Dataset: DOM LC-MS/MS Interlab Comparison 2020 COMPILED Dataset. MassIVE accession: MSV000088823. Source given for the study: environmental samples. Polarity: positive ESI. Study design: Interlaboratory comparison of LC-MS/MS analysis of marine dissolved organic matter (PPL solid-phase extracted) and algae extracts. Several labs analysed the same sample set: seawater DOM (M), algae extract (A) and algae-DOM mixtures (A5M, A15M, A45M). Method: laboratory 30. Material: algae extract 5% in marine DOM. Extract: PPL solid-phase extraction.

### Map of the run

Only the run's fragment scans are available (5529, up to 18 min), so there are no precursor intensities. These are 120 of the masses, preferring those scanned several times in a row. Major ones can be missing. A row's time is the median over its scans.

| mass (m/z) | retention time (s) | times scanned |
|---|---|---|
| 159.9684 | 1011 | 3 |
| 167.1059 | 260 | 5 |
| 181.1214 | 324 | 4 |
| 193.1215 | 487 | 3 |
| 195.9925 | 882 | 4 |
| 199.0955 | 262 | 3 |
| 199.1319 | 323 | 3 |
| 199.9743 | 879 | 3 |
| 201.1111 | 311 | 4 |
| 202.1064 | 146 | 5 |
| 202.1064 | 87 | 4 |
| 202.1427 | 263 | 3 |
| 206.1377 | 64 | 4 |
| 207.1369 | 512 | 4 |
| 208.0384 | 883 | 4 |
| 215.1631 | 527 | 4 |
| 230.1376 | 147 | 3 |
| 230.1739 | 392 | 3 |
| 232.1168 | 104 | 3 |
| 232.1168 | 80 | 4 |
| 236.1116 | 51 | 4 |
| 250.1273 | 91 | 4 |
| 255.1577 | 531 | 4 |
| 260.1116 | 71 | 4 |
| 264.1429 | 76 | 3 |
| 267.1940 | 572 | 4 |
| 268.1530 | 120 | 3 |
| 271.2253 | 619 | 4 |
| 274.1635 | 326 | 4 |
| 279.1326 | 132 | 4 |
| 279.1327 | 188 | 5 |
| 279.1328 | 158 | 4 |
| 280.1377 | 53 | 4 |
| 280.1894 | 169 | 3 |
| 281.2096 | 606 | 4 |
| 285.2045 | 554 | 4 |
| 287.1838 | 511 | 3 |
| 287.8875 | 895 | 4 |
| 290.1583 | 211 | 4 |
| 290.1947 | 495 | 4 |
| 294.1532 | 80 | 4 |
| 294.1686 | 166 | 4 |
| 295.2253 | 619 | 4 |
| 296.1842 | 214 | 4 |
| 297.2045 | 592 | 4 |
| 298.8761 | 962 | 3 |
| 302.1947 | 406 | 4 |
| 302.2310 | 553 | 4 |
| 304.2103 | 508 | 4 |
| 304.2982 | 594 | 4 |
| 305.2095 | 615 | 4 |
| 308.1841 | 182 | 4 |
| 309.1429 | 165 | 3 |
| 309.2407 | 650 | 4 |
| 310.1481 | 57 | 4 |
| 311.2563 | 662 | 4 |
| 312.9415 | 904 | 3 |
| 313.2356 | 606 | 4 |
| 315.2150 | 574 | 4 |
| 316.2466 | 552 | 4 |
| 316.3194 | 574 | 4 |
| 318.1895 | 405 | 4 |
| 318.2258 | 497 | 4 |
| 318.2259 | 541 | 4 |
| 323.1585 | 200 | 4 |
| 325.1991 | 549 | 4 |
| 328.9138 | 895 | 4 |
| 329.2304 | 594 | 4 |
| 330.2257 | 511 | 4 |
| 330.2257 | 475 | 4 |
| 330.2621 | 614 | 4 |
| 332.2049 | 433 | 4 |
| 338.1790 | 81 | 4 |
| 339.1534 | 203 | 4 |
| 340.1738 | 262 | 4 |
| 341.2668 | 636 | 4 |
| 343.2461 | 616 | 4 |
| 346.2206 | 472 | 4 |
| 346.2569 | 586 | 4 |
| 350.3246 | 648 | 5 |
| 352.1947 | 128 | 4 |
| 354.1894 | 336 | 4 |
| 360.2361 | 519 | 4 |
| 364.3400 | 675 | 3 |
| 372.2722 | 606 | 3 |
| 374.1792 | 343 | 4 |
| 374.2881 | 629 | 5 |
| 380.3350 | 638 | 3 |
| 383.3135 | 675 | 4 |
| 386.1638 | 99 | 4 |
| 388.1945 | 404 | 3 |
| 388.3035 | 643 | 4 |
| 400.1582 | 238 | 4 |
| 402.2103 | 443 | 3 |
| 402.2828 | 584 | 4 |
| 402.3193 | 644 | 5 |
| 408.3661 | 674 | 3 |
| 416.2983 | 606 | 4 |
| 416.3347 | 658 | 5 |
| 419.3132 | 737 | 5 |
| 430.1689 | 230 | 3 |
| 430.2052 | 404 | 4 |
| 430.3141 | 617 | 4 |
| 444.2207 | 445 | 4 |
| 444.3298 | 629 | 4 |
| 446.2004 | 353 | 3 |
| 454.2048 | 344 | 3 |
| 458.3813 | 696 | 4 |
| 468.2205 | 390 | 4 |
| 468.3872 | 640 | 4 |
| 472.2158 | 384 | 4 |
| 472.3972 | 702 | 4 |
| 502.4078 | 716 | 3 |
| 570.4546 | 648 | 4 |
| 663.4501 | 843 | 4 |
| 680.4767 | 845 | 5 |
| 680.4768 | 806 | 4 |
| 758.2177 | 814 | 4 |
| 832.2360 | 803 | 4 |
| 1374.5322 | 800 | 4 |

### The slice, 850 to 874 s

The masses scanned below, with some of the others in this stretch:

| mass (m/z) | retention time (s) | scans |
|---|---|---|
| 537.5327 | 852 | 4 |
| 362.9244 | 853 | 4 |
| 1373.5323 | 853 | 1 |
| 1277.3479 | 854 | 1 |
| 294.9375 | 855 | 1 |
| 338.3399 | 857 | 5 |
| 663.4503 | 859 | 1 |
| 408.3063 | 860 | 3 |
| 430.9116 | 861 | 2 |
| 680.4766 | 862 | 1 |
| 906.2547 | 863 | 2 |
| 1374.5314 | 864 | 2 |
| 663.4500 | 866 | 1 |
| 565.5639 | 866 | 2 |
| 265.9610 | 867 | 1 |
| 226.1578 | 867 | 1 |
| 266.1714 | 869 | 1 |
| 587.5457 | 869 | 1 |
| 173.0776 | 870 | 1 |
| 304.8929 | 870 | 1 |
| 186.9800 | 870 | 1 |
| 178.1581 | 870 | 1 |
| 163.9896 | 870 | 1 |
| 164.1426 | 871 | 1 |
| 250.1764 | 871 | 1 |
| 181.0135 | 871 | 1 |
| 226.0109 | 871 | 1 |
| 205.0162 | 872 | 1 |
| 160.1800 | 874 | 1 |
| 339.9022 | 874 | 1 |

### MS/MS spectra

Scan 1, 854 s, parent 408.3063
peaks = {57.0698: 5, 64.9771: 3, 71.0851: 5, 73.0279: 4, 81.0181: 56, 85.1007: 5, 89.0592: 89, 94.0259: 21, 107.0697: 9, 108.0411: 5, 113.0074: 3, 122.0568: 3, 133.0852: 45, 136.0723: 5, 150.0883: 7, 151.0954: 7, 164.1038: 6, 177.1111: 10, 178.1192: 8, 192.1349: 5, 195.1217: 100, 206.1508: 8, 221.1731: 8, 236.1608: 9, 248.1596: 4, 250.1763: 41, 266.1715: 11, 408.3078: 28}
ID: Ion formula probably C22H43NNaO4+. Estimated probability 0.67.
Fragment ions:
57.0698 C4H9+
71.0851 C5H11+
85.1007 C6H13+
94.0259 C3H5NNaO+
107.0697 C4H11O3+
108.0411 C4H7NNaO+
136.0723 C6H11NNaO+
150.0883 C7H13NNaO+
151.0954 C6H15O4+
164.1038 C8H15NNaO+
178.1192 C9H17NNaO+
192.1349 C10H19NNaO+
206.1508 C11H21NNaO+
221.1731 C11H25O4+
236.1608 C12H23NNaO2+
250.1763 C13H25NNaO2+
266.1715 C13H25NNaO3+
408.3078 C22H43NNaO4+ (precursor)

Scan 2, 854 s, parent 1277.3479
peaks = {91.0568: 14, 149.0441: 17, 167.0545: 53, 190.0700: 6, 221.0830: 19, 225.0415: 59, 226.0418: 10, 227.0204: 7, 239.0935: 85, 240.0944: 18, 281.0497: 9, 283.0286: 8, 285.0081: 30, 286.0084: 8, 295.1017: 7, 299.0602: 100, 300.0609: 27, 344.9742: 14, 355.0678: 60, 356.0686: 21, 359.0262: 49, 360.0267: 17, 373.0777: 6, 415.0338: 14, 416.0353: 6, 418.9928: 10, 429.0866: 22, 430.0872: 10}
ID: Likely siloxane background ion. Estimated probability 0.95.

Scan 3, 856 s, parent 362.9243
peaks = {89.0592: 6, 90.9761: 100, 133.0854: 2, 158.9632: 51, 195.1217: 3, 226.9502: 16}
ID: Likely salt cluster ion. Estimated probability 0.94.

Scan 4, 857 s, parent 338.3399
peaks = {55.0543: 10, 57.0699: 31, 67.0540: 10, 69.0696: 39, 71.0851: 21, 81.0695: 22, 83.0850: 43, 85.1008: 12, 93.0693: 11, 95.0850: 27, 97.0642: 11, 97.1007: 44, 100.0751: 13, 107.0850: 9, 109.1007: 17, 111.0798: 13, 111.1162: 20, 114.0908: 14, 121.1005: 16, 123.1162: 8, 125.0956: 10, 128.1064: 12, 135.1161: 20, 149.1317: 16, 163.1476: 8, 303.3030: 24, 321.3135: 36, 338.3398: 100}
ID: Ion C22H44NO+, likely [M+H]+ of C22H43NO; structure open. Estimated probability 0.96. Likely class: Fatty Acyls.
Fragment ions:
55.0543 C4H7+
57.0699 C4H9+
67.0540 C5H7+
69.0696 C5H9+
71.0851 C5H11+
81.0695 C6H9+
83.0850 C6H11+
85.1008 C6H13+
93.0693 C7H9+
95.0850 C7H11+
97.0642 C6H9O+
97.1007 C7H13+
100.0751 C5H10NO+
107.0850 C8H11+
109.1007 C8H13+
111.0798 C7H11O+
111.1162 C8H15+
114.0908 C6H12NO+
121.1005 C9H13+
123.1162 C9H15+
125.0956 C8H13O+
128.1064 C7H14NO+
135.1161 C10H15+
149.1317 C11H17+
163.1476 C12H19+
303.3030 C22H39+ (H2O + NH3 lost)
321.3135 C22H41O+ (NH3 lost)
338.3398 C22H44NO+ (precursor)

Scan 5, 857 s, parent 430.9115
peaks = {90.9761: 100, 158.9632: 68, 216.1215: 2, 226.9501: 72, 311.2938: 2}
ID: Likely salt cluster ion. Estimated probability 0.84.

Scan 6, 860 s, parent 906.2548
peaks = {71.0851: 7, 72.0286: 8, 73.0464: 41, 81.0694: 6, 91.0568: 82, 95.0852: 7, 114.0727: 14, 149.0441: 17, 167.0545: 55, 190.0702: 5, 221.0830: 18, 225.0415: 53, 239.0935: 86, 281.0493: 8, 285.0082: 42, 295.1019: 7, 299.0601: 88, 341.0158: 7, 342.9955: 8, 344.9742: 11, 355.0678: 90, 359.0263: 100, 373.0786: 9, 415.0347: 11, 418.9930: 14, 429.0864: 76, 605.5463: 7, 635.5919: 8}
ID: Likely siloxane background ion. Estimated probability 0.95.

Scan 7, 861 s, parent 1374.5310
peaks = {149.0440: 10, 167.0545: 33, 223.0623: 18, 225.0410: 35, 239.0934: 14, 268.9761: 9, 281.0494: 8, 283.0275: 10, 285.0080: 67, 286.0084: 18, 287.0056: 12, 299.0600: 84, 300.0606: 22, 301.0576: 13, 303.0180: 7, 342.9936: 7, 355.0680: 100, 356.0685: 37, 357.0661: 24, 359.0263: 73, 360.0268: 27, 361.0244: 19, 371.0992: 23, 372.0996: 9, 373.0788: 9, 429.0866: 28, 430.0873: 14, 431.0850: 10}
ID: Likely siloxane background ion. Estimated probability 0.95.

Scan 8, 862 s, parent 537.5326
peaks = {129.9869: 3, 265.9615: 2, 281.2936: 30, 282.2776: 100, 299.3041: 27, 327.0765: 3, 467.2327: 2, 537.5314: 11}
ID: Likely N-[2-(hexadecanoylamino)ethyl]hexadecanamide, CCCCCCCCCCCCCCCC(=O)NCCNC(=O)CCCCCCCCCCCCCCC or a close isomer (C34H68N2O2, [M+H]+). Estimated probability 0.72. Likely class: Fatty Acyls.
Fragment ions:
281.2936 C18H37N2+
282.2776 C18H36NO+
299.3041 C18H39N2O+
537.5314 C34H69N2O2+ (precursor)

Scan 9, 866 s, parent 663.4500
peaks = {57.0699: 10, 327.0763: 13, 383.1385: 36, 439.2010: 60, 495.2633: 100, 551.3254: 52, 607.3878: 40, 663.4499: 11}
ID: Tris(2,4-di-tert-butylphenyl)phosphate, C42H63O4P, [M+H]+, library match (level 2). SMILES CC(C)(C)c1ccc(OP(=O)(Oc2ccc(C(C)(C)C)cc2C(C)(C)C)Oc2ccc(C(C)(C)C)cc2C(C)(C)C)c(C(C)(C)C)c1. Belongs to Organic acids and derivatives / Organic phosphoric acids and derivatives.
Fragment ions:
383.1385 C22H24O4P+
439.2010 C26H32O4P+
495.2633 C30H40O4P+
551.3254 C34H48O4P+
607.3878 C38H56O4P+ (C4H8 lost)
663.4499 C42H64O4P+ (precursor)

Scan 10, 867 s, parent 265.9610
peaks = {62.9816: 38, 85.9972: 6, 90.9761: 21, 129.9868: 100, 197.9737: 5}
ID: Likely inorganic or metal-containing ion. Estimated probability 0.80.

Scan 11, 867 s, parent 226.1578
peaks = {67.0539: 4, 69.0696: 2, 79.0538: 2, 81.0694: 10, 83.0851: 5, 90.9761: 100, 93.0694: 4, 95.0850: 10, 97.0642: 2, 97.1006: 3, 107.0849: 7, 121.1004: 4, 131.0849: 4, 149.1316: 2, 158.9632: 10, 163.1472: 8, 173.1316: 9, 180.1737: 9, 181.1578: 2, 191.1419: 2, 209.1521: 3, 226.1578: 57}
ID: Low-mass fragments fit 173.1316 C13H17+, 107.0849 C8H11+, 95.0850 C7H11+, 83.0851 C6H11+, 81.0694 C6H9+. No confident formula. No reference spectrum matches.

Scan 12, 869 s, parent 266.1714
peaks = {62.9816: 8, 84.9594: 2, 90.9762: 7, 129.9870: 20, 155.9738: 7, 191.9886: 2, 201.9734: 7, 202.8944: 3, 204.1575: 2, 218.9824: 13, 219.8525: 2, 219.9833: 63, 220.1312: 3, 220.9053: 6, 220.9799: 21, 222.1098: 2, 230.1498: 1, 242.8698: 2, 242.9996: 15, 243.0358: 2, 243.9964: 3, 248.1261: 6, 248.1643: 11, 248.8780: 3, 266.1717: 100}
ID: The ion is C13H25NNaO3+. Another ion of the same compound would help confirm this.

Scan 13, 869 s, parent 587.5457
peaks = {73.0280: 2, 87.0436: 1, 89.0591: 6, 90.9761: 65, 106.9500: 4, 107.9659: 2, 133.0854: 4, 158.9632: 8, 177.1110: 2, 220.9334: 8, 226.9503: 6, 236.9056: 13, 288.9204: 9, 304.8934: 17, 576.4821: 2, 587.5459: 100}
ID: Likely inorganic or metal-containing ion. Estimated probability 0.65.

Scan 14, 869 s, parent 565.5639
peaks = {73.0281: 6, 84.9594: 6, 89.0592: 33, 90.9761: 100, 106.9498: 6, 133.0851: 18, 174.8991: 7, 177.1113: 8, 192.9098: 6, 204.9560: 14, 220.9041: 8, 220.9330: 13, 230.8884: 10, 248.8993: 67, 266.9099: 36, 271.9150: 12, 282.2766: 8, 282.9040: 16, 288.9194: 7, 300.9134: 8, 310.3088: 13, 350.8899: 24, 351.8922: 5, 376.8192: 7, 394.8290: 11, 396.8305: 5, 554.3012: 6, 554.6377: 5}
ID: Likely inorganic or metal-containing ion. Estimated probability 0.65.

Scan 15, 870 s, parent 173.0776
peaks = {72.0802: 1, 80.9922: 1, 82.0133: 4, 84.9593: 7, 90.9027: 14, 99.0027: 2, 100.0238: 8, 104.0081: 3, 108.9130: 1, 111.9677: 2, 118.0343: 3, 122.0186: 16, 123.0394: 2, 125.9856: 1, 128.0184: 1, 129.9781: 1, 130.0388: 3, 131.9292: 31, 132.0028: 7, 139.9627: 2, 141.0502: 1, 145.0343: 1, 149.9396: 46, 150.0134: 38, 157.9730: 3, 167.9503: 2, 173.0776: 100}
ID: Likely inorganic or metal-containing ion. A better scan would help confirm this. Estimated probability 0.78.

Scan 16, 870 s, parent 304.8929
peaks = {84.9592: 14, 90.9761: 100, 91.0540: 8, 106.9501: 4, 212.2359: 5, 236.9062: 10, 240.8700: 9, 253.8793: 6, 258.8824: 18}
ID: Likely inorganic or metal-containing ion. Estimated probability 0.80.

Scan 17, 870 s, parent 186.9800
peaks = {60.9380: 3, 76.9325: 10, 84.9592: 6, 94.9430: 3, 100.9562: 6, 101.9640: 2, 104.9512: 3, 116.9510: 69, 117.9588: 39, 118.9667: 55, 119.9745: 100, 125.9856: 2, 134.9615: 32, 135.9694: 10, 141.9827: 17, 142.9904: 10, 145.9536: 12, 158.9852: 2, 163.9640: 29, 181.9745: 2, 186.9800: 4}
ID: Likely inorganic or metal-containing ion. Estimated probability 0.80.

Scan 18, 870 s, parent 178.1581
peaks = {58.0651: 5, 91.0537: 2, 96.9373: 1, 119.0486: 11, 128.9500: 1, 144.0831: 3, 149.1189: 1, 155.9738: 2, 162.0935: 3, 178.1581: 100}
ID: Ion formula probably C12H20N+.

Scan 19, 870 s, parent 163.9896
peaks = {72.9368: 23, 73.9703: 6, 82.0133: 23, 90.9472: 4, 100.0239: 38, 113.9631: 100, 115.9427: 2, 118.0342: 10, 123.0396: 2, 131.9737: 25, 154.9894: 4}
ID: Probably not a sample metabolite as such: iron adduct ion, FeC5H6N3+. Estimated probability 0.90.

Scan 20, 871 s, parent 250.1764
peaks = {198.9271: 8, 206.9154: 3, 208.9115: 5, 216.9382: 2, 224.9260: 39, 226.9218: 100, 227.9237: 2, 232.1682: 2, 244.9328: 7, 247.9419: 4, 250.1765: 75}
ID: The ion is C13H25NNaO2+. Another ion of the same compound would help confirm this. Much of the strong signal is not assigned to this ion.

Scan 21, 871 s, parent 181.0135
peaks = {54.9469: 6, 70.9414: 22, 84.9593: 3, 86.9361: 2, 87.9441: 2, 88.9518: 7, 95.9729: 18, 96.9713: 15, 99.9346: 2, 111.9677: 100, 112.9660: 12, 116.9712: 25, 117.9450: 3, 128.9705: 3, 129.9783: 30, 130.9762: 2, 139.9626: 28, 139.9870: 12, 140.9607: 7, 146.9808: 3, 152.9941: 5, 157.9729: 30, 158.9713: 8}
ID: Likely inorganic or metal-containing ion. Estimated probability 0.80.

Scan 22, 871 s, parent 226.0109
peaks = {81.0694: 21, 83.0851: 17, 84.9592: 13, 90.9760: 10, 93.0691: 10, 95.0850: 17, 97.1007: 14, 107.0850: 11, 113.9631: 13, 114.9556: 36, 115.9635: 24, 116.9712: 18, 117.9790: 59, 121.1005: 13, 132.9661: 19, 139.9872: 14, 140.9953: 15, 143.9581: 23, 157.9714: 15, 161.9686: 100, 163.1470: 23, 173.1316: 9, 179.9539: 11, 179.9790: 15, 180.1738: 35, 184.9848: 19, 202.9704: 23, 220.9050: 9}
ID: Likely inorganic or metal-containing ion. A better scan would help confirm this. Estimated probability 0.78.

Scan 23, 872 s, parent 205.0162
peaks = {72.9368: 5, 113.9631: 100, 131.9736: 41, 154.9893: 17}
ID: Likely inorganic or metal-containing ion. Estimated probability 0.80.

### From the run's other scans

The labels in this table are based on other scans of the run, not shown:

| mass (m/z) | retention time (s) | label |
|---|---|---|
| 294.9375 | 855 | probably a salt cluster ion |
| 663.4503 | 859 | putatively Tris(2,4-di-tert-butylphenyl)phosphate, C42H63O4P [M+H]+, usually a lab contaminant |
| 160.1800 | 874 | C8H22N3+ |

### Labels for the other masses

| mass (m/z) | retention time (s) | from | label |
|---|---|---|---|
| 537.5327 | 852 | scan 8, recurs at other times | likely N-[2-(hexadecanoylamino)ethyl]hexadecanamide or an isomer, C34H68N2O2 [M+H]+, usually a lab contaminant (perhaps background, or a peak's tail) |
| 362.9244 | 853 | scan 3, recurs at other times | probably a salt cluster ion (perhaps background, or a peak's tail) |
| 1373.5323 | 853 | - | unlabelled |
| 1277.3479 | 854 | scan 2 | probably a siloxane background ion |
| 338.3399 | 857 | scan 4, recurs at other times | probably C22H43NO [M+H]+ (perhaps background, or a peak's tail) |
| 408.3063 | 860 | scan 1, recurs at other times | tentatively C22H43NNaO4+ (perhaps background, or a peak's tail) |
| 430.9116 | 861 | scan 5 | probably a salt cluster ion |
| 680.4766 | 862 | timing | probably [M+NH4]+ of the molecule that gives 663.4500 (putatively Tris(2,4-di-tert-butylphenyl)phosphate), usually a lab contaminant |
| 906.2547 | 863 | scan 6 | probably a siloxane background ion |
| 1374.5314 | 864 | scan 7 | probably a siloxane background ion |
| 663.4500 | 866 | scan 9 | putatively Tris(2,4-di-tert-butylphenyl)phosphate, C42H63O4P [M+H]+, usually a lab contaminant |
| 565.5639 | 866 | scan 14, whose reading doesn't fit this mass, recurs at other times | unlabelled (perhaps background, or a peak's tail) |
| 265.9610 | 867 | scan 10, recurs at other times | probably an inorganic or metal-containing ion (perhaps background, or a peak's tail) |
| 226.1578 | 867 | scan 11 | unlabelled |
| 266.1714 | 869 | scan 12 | probably C13H25NNaO3+ |
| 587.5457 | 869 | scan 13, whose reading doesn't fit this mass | unlabelled |
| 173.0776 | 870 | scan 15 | probably an inorganic or metal-containing ion |
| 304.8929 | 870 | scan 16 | probably an inorganic or metal-containing ion |
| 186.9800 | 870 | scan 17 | probably an inorganic or metal-containing ion |
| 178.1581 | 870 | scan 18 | tentatively C12H20N+ |
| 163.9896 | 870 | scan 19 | probably an iron adduct ion |
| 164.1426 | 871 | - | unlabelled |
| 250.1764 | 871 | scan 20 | probably C13H25NNaO2+ (the spectrum may be mixed) |
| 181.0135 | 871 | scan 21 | probably an inorganic or metal-containing ion |
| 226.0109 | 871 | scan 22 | probably an inorganic or metal-containing ion |
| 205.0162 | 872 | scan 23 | probably an inorganic or metal-containing ion |
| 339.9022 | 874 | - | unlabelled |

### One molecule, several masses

- At 866 s, 2 masses probably come from one molecule, putatively Tris(2,4-di-tert-butylphenyl)phosphate (C42H63O4P), usually a lab contaminant: 663.4500 [M+H]+ and 680.4766 [M+NH4]+.